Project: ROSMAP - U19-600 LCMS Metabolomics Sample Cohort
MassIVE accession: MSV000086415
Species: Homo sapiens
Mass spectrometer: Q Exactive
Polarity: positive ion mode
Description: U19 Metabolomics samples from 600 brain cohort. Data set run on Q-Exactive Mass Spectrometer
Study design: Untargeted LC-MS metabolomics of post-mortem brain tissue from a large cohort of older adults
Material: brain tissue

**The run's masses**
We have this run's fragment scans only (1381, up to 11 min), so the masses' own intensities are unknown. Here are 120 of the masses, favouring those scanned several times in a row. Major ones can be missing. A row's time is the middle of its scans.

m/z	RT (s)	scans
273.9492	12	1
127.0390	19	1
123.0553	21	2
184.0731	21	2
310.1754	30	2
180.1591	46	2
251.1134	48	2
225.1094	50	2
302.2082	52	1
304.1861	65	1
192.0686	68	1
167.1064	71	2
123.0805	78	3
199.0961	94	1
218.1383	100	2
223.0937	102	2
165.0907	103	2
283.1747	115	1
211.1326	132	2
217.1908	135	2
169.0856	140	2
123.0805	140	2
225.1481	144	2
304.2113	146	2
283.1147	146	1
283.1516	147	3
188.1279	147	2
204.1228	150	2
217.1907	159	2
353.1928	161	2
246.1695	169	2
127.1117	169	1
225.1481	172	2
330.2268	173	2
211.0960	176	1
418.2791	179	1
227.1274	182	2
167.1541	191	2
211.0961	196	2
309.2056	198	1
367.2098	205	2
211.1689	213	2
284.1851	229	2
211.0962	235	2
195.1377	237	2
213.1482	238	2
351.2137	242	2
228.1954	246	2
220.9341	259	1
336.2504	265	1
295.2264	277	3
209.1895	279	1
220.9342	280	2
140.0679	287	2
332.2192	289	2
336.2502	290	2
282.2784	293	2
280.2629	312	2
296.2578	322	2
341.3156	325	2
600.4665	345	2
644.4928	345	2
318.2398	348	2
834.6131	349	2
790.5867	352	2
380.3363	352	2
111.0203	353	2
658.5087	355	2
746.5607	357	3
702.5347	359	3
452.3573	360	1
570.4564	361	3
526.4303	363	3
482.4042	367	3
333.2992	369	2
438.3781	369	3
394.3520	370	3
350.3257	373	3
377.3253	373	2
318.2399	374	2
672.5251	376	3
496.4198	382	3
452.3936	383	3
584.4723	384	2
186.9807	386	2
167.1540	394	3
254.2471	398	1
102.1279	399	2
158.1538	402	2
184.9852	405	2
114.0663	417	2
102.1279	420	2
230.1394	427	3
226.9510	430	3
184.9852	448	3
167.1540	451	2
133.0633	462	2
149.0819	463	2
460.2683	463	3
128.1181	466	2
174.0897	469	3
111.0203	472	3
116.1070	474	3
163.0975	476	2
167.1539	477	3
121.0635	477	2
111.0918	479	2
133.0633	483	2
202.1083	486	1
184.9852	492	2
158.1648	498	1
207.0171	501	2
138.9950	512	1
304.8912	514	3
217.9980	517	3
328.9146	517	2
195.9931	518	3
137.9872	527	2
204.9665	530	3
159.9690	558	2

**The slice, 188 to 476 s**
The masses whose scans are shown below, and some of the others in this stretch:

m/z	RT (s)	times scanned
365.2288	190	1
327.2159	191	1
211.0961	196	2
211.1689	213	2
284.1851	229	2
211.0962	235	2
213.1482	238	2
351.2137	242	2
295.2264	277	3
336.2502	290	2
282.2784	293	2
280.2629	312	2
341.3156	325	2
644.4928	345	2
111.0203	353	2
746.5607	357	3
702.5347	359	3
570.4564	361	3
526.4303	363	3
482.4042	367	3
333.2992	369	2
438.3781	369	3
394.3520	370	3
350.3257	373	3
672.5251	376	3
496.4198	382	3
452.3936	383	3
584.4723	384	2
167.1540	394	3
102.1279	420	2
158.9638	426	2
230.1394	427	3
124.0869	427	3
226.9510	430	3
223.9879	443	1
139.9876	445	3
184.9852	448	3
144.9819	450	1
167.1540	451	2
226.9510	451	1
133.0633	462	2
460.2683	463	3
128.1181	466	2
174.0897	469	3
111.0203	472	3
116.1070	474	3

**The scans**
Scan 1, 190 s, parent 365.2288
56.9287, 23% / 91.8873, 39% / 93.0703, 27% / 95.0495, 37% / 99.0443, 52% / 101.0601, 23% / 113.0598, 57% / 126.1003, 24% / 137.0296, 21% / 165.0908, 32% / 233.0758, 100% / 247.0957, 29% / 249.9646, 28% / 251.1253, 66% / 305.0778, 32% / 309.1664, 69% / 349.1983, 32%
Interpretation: Tentative composition C19H34NaO5+. Another ion of the same compound would help confirm this.

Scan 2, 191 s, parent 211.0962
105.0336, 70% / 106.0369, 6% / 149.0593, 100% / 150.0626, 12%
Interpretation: Likely 2-(2-Hydroxyethoxy)ethyl benzoate, O=C(OCCOCCO)c1ccccc1 (C11H14O4, [M+H]+). Class: Benzene and substituted derivatives.
Annotated peaks:
105.0336 C7H5O+ benzoyl
149.0593 C9H9O2+ (*CCOC(=O)c1ccccc1)
Possible structures for C11H14O4 [M+H]+ (probability):
2-(2-Hydroxyethoxy)ethyl benzoate, O=C(OCCOCCO)c1ccccc1: 0.76
other: 0.24

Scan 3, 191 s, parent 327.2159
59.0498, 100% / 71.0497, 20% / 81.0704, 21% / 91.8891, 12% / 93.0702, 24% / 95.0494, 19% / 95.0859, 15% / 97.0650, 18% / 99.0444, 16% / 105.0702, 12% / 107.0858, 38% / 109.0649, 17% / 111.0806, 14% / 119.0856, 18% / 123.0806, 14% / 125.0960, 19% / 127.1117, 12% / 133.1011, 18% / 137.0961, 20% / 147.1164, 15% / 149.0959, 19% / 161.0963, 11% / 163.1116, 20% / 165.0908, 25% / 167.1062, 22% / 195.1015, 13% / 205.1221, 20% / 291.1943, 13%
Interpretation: C18H31O5+; most likely C18H30O5 as [M+H]+. No structure assigned.
Annotated peaks:
59.0498 C3H7O+
71.0497 C4H7O+
81.0704 C6H9+
93.0702 C7H9+
95.0494 C6H7O+
95.0859 C7H11+
97.0650 C6H9O+
99.0444 C5H7O2+
105.0702 C8H9+
107.0858 C8H11+
109.0649 C7H9O+
111.0806 C7H11O+
119.0856 C9H11+
123.0806 C8H11O+
125.0960 C8H13O+
127.1117 C8H15O+
133.1011 C10H13+
137.0961 C9H13O+
147.1164 C11H15+
149.0959 C10H13O+
161.0963 C11H13O+
163.1116 C11H15O+
165.0908 C10H13O2+
167.1062 C10H15O2+
195.1015 C11H15O3+

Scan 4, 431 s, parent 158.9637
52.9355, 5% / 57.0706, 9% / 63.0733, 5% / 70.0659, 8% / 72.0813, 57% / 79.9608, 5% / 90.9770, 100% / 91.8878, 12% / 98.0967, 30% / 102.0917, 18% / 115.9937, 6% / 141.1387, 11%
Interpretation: Likely salt cluster ion. A better scan would help confirm this.

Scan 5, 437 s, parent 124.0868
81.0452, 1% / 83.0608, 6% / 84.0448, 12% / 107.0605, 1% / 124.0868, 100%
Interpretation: Composition C6H10N3+; not identified further.

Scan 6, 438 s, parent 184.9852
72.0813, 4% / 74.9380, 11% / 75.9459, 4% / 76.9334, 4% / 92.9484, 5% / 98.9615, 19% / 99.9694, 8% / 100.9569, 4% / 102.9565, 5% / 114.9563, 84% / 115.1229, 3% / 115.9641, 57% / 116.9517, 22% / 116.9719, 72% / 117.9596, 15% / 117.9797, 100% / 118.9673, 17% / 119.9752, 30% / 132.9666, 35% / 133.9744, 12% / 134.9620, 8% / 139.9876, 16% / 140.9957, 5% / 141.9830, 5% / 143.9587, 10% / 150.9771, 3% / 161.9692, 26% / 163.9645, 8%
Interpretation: Likely inorganic or metal-containing ion. A better scan would help confirm this.

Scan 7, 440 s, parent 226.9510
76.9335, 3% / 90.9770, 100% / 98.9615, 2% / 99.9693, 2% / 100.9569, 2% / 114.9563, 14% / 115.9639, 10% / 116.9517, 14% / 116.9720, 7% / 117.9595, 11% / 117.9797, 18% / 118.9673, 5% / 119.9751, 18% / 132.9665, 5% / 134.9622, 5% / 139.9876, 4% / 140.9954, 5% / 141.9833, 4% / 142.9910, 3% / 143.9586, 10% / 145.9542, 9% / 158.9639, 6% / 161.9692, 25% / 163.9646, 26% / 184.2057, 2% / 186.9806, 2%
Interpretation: Likely salt cluster ion.

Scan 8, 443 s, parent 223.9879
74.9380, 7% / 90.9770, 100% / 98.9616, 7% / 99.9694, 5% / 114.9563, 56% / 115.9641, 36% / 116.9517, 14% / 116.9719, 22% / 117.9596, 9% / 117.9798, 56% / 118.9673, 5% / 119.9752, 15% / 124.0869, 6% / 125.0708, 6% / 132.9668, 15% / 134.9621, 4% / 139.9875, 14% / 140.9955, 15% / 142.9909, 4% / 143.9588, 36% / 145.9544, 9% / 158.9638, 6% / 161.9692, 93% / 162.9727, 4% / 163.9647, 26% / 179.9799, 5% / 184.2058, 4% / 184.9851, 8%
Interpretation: Likely inorganic or metal-containing ion.

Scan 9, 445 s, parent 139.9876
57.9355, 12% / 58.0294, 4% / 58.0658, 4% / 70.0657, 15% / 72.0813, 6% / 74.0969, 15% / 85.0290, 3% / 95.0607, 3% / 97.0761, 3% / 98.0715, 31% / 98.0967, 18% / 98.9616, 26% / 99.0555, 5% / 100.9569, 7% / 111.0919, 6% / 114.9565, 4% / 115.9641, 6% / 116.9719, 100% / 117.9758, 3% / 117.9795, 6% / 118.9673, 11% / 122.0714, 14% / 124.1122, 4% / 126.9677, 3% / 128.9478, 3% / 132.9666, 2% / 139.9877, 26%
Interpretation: Likely inorganic or metal-containing ion. A better scan would help confirm this.

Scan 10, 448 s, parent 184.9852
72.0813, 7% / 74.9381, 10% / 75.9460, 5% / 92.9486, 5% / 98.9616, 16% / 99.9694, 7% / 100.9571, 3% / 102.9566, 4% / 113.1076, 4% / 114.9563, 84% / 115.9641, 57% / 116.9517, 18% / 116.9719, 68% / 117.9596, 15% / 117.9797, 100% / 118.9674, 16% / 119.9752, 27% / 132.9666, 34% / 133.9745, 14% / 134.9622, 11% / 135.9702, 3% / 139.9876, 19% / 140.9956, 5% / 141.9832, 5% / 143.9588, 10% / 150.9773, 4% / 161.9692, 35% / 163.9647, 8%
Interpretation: Likely inorganic or metal-containing ion. A better scan would help confirm this.

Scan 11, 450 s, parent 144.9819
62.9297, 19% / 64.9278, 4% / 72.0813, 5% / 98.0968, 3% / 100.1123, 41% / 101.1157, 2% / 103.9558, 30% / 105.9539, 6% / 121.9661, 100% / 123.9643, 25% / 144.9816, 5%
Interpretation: Likely inorganic or metal-containing ion.

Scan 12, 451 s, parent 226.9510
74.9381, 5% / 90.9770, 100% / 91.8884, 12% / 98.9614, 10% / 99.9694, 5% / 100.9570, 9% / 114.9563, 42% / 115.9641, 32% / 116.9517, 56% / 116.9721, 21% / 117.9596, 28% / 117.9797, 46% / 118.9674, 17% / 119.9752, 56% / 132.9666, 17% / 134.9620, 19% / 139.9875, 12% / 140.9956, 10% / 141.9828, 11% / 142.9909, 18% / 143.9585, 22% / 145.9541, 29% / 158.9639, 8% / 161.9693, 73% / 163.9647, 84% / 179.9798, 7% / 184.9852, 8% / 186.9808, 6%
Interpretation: Likely salt cluster ion.

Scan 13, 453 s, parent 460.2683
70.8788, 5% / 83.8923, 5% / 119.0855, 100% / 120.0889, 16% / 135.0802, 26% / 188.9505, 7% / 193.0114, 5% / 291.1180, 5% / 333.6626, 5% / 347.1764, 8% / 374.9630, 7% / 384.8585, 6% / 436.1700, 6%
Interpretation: Tentative composition C26H38NO6+. A better scan would help confirm this.
Annotated peaks:
119.0855 C9H11+
135.0802 C9H11O+

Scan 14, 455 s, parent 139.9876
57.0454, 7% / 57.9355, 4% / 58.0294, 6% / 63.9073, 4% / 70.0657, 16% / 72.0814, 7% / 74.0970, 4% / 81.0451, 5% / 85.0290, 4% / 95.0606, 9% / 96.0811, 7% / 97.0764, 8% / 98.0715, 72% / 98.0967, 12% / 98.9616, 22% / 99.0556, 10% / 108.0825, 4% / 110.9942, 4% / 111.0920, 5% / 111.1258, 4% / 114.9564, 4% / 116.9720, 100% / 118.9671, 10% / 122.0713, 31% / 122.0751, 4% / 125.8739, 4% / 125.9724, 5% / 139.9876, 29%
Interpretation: Likely inorganic or metal-containing ion. A better scan would help confirm this.

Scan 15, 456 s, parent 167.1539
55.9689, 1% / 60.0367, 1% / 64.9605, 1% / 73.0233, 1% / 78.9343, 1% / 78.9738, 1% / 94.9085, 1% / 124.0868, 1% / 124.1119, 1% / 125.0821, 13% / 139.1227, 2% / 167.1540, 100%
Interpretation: Tentative composition C10H19N2+. A better scan would help confirm this.

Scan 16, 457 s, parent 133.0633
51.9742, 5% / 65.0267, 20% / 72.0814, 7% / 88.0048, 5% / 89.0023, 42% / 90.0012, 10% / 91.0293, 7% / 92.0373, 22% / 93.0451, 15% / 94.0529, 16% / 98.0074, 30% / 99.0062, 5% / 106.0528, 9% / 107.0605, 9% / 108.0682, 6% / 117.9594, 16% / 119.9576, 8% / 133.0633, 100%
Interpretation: Neutral losses: HCN to 106.0528, C2H7N to 88.0048. Small ions: 93.0451 C5H5N2+, 91.0293 C5H3N2+.

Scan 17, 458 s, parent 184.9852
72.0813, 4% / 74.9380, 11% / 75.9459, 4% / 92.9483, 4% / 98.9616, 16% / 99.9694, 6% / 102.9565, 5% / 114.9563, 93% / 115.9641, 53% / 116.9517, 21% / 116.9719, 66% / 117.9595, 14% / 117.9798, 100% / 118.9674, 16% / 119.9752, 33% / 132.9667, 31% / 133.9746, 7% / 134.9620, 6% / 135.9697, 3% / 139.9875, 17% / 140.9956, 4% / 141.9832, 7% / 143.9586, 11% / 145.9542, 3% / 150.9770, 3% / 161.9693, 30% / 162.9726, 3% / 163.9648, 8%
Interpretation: Likely inorganic or metal-containing ion. A better scan would help confirm this.

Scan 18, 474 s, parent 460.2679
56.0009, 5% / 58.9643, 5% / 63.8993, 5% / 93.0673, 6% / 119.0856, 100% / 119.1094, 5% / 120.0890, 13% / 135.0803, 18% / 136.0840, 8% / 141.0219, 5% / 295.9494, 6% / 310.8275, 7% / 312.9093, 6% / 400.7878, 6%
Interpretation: Tentative composition C26H38NO6+. A better scan would help confirm this.
Annotated peaks:
119.0856 C9H11+
135.0803 C9H11O+

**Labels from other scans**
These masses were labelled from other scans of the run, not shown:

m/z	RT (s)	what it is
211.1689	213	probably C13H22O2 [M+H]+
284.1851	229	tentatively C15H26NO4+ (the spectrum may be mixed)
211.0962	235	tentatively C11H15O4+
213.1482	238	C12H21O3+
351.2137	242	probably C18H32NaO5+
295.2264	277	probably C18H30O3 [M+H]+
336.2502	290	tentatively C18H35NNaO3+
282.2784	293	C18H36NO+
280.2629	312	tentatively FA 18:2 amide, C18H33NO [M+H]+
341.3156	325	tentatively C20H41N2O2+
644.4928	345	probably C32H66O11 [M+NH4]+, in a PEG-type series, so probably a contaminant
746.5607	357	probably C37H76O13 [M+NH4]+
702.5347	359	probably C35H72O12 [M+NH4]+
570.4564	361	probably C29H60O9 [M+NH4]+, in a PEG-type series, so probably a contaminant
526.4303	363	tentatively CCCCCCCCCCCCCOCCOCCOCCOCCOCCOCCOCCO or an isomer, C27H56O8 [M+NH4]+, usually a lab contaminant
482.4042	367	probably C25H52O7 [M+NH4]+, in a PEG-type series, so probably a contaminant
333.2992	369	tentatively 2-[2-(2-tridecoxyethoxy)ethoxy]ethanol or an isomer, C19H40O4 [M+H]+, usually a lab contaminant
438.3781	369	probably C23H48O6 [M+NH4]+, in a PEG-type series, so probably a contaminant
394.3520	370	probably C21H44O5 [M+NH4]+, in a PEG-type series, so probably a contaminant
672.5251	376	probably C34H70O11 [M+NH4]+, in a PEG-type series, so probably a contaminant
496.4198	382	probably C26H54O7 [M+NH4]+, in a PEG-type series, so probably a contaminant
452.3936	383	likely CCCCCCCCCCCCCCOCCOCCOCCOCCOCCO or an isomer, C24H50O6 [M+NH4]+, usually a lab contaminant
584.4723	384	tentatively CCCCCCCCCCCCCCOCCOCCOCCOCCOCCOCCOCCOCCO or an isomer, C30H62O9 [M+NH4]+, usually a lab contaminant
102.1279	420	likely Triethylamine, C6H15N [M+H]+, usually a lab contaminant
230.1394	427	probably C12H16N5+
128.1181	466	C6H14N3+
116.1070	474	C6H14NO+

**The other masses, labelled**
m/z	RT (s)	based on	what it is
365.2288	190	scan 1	tentatively C19H34NaO5+
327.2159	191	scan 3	probably C18H30O5 [M+H]+
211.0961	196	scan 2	likely 2-(2-Hydroxyethoxy)ethyl benzoate, C11H14O4 [M+H]+, usually a lab contaminant
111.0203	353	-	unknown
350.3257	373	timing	probably [M+NH4]+ of the molecule that gives 333.2992 (tentatively 2-[2-(2-tridecoxyethoxy)ethoxy]ethanol or an isomer), usually a lab contaminant
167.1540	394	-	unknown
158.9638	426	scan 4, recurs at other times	probably a salt cluster ion (perhaps background, or a peak's tail)
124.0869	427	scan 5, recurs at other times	probably C6H10N3+ (perhaps background, or a peak's tail)
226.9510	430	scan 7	probably a salt cluster ion
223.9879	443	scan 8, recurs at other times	probably an inorganic or metal-containing ion (perhaps background, or a peak's tail)
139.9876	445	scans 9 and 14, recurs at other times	probably an inorganic or metal-containing ion (perhaps background, or a peak's tail)
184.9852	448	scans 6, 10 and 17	probably an inorganic or metal-containing ion
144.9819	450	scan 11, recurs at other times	probably an inorganic or metal-containing ion (perhaps background, or a peak's tail)
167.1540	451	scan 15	tentatively C10H19N2+
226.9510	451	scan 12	probably a salt cluster ion
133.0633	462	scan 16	unknown
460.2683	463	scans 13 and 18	tentatively C26H38NO6+
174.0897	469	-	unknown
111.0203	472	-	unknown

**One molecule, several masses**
- At 369 s, 2 masses probably come from one molecule, tentatively 2-[2-(2-tridecoxyethoxy)ethoxy]ethanol or an isomer (C19H40O4), usually a lab contaminant: 333.2992 [M+H]+ and 350.3257 [M+NH4]+.